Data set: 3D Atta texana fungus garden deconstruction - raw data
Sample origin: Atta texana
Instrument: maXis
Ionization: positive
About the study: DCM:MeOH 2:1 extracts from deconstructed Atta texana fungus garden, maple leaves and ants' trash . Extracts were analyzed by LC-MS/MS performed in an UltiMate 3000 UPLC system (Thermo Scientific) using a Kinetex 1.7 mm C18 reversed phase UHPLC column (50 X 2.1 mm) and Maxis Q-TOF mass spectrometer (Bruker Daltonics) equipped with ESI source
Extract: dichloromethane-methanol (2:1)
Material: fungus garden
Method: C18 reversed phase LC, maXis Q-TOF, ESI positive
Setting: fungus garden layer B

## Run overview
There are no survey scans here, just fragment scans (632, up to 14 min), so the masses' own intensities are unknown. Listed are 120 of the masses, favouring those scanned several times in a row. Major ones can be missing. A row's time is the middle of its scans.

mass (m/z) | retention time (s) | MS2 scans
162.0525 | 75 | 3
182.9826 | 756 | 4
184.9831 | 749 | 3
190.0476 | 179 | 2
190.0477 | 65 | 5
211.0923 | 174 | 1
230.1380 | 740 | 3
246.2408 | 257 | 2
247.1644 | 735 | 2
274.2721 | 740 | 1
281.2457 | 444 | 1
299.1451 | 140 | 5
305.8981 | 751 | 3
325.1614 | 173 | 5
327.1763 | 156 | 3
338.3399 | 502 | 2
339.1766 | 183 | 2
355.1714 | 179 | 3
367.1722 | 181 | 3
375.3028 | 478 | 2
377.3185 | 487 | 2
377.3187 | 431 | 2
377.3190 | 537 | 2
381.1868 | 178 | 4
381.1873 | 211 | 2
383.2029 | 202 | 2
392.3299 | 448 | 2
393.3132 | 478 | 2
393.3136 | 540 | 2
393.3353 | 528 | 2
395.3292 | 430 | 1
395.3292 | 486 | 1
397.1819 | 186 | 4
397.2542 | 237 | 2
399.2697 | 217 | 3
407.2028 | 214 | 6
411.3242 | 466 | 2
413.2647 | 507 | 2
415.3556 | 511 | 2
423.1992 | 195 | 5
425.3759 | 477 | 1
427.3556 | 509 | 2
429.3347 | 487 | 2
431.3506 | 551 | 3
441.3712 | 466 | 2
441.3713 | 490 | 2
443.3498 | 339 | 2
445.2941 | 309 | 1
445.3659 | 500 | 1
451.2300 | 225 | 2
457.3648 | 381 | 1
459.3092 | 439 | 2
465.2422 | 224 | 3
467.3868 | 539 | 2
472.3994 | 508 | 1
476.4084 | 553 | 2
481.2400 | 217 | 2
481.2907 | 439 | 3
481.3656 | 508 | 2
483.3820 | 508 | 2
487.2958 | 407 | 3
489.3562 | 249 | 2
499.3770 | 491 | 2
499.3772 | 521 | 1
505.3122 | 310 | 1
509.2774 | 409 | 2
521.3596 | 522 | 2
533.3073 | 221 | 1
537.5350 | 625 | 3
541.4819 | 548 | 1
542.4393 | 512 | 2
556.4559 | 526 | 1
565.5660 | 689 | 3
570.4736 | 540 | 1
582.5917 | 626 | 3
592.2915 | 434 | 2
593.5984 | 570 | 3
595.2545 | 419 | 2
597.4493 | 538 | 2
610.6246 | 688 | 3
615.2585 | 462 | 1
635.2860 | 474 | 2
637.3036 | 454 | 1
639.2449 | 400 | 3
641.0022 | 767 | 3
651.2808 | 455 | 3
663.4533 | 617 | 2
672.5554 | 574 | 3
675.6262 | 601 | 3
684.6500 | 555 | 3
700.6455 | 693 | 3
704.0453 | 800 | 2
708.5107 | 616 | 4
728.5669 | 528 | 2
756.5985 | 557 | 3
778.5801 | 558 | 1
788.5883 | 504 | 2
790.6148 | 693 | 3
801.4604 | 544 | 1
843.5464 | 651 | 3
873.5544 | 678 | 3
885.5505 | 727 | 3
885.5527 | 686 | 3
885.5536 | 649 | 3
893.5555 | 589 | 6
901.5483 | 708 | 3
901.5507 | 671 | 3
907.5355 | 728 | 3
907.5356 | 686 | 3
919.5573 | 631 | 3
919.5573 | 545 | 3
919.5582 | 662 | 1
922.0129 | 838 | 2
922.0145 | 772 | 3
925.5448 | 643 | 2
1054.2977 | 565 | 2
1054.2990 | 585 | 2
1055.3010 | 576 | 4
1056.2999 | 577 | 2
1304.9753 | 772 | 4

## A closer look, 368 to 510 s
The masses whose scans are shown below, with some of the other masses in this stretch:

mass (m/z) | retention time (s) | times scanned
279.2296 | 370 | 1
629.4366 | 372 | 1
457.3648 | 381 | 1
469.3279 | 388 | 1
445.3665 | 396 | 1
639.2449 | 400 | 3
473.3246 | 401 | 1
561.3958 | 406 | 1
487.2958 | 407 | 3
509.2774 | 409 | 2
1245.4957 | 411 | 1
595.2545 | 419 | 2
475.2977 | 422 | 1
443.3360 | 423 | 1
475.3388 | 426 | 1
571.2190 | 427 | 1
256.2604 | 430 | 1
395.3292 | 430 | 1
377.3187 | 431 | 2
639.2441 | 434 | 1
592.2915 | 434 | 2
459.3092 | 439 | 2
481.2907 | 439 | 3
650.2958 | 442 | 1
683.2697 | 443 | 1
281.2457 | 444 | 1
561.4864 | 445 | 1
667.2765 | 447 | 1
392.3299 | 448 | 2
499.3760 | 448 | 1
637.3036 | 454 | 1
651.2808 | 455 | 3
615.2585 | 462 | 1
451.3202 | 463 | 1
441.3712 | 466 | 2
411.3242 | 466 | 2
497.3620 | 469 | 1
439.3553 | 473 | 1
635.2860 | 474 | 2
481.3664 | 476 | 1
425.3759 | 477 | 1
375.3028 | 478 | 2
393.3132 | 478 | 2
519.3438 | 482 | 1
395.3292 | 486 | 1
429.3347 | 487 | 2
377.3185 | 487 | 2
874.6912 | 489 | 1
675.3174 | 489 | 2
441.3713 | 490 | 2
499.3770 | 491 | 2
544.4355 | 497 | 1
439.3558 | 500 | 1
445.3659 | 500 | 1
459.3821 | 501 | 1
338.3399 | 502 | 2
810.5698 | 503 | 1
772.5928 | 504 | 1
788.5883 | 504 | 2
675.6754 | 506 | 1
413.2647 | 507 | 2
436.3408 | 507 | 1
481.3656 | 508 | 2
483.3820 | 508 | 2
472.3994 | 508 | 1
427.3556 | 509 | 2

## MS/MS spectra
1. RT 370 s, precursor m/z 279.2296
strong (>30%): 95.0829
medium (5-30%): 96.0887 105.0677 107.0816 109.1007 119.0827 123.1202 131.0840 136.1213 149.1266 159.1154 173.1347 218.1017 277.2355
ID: Ion formula probably C16H32NaO2+. Estimated probability 0.68.
Annotated peaks:
- 109.1007 C8H13+
Structure candidates for C16H32O2 [M+Na]+, most likely first:
- 10% Butyl laurate, CCCCCCCCCCCC(=O)OCCCC
- 6% Hexyl decanoate, CCCCCCCCCC(=O)OCCCCCC
- 84% other

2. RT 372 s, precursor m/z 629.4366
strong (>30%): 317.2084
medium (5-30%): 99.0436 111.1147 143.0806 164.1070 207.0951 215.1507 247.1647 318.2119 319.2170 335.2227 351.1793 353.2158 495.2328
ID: Small ions: 164.1070 C10H14NO+, 143.0806 C6H11N2O2+. No formula scored well. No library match.

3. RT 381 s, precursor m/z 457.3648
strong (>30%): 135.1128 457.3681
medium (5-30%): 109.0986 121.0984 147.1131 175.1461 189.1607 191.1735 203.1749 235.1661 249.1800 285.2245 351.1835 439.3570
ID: Composition C30H49O3+; not identified further. This scan alone may not settle the call. Much of the strong signal is not assigned to this ion.

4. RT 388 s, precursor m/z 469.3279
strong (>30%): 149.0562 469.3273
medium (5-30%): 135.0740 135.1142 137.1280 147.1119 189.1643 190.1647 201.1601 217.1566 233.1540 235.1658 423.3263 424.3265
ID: Small ions: 147.1119 C6H15N2O2+. No formula scored well. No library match.

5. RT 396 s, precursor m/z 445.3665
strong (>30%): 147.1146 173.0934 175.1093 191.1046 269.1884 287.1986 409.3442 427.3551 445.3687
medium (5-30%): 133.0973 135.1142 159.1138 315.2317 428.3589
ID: Composition C29H49O3+; not identified further. This scan alone may not settle the call. Much of the strong signal is not assigned to this ion.

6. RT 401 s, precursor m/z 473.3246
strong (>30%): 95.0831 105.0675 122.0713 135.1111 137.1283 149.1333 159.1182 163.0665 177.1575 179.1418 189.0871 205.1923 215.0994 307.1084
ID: Composition C29H45O5+; not identified further. This scan alone may not settle the call.

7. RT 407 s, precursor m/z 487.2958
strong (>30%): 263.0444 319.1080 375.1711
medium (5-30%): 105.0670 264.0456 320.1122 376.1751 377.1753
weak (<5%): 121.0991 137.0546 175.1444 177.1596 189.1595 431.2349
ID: C29H44O4P+; most likely C29H43O4P as [M+H]+. No structure assigned. This scan alone may not settle the call. Estimated probability 0.77.
Annotated peaks:
- 319.1080 C17H20O4P+ (C12H24 lost)
- 375.1711 C21H28O4P+ (C8H16 lost)
Structure candidates for C29H43O4P [M+H]+, most likely first:
- 16% CC(C)(C)c1cc2c(c(C(C)(C)C)c1)OP(=O)(O)Oc1c(cc(C(C)(C)C)cc1C(C)(C)C)C2
- 84% other

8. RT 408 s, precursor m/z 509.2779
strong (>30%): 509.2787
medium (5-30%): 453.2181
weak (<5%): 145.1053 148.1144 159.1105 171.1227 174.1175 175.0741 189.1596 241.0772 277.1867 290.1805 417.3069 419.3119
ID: Comes out with scan 7, and together they fit one molecule, C29H43O4P, as [M+H]+ there and [M+Na]+ here. So this ion is probably C29H43NaO4P+.

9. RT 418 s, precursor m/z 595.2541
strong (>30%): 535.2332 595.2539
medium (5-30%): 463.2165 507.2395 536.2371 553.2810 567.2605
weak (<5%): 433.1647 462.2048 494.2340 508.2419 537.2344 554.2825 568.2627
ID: C34H35N4O6+; most likely C34H34N4O6 as [M+H]+. No structure assigned. Estimated probability 0.77. Class: Tetrapyrroles and derivatives.
Annotated peaks:
- 462.2048 C31H28NO3+ (C3H7N3O3 lost)
- 494.2340 C32H32NO4+ (C2H3N3O2 lost)
- 507.2395 C31H31N4O3+ (C3H4O3 lost)
- 535.2332 C32H31N4O4+ (C2H4O2 lost)
- 567.2605 C33H35N4O5+ (CO lost)
- 595.2539 C34H35N4O6+ (precursor)

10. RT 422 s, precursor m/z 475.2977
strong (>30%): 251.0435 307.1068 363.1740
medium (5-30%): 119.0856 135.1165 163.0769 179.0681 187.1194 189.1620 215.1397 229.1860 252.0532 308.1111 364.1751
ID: Ion formula probably C28H44O4P+. This scan alone may not settle the call.

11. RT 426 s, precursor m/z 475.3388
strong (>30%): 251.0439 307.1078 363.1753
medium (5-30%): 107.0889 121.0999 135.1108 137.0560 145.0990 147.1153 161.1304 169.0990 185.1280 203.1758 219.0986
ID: Ion formula probably C29H47O5+. This scan alone may not settle the call. Much of the strong signal is not assigned to this ion.

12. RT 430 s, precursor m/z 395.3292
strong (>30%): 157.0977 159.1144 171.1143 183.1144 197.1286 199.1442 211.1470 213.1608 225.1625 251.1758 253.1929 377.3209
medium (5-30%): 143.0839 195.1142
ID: Ion formula probably C28H43O+. This ion alone may not settle the call. Much of the strong signal is not assigned to this ion.

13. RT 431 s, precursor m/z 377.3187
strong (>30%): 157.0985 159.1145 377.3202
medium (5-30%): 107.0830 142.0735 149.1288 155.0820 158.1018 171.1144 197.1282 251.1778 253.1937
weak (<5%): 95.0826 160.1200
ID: Ion formula probably C28H41+. This scan alone may not settle the call. Much of the strong signal is not assigned to this ion.

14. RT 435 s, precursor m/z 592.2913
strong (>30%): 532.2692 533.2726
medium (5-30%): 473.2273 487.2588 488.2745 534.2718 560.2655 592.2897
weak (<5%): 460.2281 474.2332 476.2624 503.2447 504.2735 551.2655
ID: C35H38N5O4+; most likely C35H37N5O4 as [M+H]+. No structure assigned. Estimated probability 0.72. Class: Tetrapyrroles and derivatives.
Annotated peaks:
- 487.2588 C30H35N2O4+ (C5H3N3 lost)
- 503.2447 C32H31N4O2+ (C3H7NO2 lost)
- 504.2735 C32H34N5O+ (C3H4O3 lost)
- 532.2692 C33H34N5O2+ (C2H4O2 lost)
- 551.2655 C33H35N4O4+ (C2H3N lost)
- 560.2655 C34H34N5O3+ (CH4O lost)
- 592.2897 C35H38N5O4+ (precursor)

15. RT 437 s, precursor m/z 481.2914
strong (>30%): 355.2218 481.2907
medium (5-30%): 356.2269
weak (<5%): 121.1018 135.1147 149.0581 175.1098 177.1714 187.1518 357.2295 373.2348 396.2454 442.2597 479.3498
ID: Ion formula probably C28H42NaO5+. This scan alone may not settle the call.

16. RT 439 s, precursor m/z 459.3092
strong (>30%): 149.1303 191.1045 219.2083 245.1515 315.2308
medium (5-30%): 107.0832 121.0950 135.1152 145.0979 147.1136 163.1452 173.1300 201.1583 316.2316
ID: Ion formula probably C28H43O5+. This scan alone may not settle the call. Much of the strong signal is not assigned to this ion.

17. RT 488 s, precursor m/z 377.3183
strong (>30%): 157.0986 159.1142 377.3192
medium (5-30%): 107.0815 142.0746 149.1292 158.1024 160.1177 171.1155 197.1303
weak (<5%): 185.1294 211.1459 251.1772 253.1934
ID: Ion formula probably C28H41+. This scan alone may not settle the call. Much of the strong signal is not assigned to this ion.

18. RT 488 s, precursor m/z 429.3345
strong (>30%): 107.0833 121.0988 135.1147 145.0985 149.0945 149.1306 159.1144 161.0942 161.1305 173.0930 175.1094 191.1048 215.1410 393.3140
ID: Composition C28H45O3+; not identified further. This scan alone may not settle the call. Much of the strong signal is not assigned to this ion.

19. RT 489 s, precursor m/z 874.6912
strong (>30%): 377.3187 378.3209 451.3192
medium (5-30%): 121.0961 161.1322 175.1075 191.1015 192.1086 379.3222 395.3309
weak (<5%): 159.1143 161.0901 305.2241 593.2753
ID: Ion formula probably C56H92NO6+. Estimated probability 0.53.
Annotated peaks:
- 161.1322 C12H17+
- 377.3187 C28H41+
- 395.3309 C28H43O+
- 451.3192 C30H43O3+

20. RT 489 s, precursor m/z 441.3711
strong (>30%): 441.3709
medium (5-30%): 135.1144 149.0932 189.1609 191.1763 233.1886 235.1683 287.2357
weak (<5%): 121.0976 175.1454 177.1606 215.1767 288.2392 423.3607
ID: Composition C30H49O2+; not identified further. This scan alone may not settle the call.

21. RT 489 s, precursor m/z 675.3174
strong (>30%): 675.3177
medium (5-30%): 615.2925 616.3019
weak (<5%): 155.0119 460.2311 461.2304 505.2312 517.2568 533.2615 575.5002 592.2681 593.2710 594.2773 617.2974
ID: Ion formula probably C40H43N4O6+. This scan alone may not settle the call.

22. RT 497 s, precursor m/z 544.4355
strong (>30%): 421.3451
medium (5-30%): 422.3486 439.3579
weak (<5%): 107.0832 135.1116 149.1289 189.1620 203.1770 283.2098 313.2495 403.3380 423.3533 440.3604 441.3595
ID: C34H58NO4+; most likely C34H54O4 as [M+NH4]+. No structure assigned. Much of the strong signal is not assigned to this ion.

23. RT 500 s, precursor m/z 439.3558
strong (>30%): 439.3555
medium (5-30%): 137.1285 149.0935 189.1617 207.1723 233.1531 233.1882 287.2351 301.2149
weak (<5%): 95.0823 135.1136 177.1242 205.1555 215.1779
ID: Composition C30H47O2+; not identified further. This scan alone may not settle the call.

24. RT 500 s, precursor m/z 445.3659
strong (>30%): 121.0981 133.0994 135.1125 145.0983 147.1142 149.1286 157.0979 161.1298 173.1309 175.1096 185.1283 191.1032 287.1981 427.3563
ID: C29H49O3+; most likely C29H48O3 as [M+H]+. No structure assigned. Much of the strong signal is not assigned to this ion.

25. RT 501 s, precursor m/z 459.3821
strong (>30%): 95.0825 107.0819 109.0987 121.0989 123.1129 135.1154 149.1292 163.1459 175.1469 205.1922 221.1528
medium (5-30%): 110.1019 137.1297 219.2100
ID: Ion formula probably C30H51O3+. This ion alone may not settle the call. Much of the strong signal is not assigned to this ion.

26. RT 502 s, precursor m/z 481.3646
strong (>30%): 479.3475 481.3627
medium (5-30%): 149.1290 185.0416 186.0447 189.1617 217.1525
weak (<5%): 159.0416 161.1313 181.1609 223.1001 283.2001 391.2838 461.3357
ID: Composition C30H50NaO3+; not identified further. This ion alone may not settle the call.

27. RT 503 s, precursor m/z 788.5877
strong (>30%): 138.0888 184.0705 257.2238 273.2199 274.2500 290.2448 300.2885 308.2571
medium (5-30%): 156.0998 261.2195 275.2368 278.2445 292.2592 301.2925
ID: No formula scored well. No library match.

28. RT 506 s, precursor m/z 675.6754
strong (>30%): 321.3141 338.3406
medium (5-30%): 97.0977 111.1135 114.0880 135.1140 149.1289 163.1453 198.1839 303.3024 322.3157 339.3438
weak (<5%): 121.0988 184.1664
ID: A weak lead: FA 22:1 amide, C22H43NO, [2M+H]+. This ion alone may not settle the call. Estimated probability 0.52.
Annotated peaks:
- 149.1289 C6H17N2O2+
- 321.3141 C22H41O+
- 338.3406 C22H44NO+

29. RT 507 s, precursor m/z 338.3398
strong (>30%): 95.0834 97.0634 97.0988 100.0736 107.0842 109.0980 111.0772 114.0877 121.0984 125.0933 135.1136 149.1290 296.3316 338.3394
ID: Ion formula probably C22H44NO+. This scan alone may not settle the call. Much of the strong signal is not assigned to this ion.

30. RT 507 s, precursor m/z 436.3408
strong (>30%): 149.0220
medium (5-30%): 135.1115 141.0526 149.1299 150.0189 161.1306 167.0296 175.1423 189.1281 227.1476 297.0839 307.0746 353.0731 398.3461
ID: Ion formula probably C26H46NO4+.

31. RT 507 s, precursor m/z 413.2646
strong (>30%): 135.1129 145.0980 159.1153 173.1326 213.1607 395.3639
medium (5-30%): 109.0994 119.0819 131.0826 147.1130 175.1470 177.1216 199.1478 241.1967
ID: Composition C24H38NaO4+; not identified further. This scan alone may not settle the call.

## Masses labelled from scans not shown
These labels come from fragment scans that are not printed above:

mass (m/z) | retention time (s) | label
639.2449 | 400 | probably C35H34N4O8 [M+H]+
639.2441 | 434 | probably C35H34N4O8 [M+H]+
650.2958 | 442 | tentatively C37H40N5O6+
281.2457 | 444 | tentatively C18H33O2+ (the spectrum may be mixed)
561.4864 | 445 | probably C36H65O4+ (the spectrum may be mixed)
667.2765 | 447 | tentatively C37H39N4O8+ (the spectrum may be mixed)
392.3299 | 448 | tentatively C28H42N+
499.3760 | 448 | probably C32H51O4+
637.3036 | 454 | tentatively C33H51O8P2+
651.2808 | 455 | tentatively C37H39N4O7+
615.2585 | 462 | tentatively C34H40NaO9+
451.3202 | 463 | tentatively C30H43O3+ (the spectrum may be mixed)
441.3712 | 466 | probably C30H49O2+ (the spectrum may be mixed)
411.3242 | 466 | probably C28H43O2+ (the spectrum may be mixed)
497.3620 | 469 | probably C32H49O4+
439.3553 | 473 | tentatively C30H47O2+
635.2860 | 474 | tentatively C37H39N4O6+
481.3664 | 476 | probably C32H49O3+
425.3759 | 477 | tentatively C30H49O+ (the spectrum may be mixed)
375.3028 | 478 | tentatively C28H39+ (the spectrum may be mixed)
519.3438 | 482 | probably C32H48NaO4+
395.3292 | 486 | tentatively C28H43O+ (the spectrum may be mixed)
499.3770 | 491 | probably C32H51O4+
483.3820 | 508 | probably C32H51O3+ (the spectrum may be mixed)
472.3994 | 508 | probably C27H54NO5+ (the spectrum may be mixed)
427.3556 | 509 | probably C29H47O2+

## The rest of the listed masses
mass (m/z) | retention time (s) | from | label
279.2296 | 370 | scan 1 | tentatively C16H32NaO2+
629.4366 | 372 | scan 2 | unknown
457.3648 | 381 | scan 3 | probably C30H49O3+ (the spectrum may be mixed)
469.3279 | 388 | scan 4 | unknown
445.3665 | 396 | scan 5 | probably C29H49O3+ (the spectrum may be mixed)
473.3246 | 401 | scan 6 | probably C29H45O5+
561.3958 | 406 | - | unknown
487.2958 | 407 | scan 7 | probably C29H43O4P [M+H]+
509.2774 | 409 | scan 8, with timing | probably [M+Na]+ of the molecule that gives 487.2958 (C29H43O4P)
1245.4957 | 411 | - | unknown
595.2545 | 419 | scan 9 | probably C34H34N4O6 [M+H]+
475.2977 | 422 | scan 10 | tentatively C28H44O4P+
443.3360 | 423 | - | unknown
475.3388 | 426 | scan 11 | tentatively C29H47O5+ (the spectrum may be mixed)
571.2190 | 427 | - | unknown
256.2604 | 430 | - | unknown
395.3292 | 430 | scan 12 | tentatively C28H43O+ (the spectrum may be mixed)
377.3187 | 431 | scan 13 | tentatively C28H41+ (the spectrum may be mixed)
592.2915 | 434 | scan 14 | probably C35H37N5O4 [M+H]+
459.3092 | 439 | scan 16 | tentatively C28H43O5+ (the spectrum may be mixed)
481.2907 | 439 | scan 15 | tentatively C28H42NaO5+
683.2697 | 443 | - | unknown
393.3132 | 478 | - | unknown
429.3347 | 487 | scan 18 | probably C28H45O3+ (the spectrum may be mixed)
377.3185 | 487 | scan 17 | tentatively C28H41+ (the spectrum may be mixed)
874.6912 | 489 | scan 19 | tentatively C56H92NO6+
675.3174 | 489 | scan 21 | tentatively C40H43N4O6+
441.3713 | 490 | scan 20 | probably C30H49O2+
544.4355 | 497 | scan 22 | probably C34H54O4 [M+NH4]+ (the spectrum may be mixed)
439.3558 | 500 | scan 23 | probably C30H47O2+
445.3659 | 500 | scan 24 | probably C29H48O3 [M+H]+ (the spectrum may be mixed)
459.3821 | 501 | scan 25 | tentatively C30H51O3+ (the spectrum may be mixed)
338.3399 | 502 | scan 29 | tentatively C22H44NO+ (the spectrum may be mixed)
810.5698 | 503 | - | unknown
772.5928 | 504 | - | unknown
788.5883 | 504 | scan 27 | unknown
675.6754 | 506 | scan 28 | tentatively FA 22:1 amide, C22H43NO [2M+H]+, usually a lab contaminant
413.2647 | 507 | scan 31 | probably C24H38NaO4+
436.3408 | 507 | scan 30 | tentatively C26H46NO4+
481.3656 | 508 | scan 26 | probably C30H50NaO3+

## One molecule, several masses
- At 407 s, 2 masses probably come from one molecule, C29H43O4P: 487.2958 [M+H]+ and 509.2774 [M+Na]+.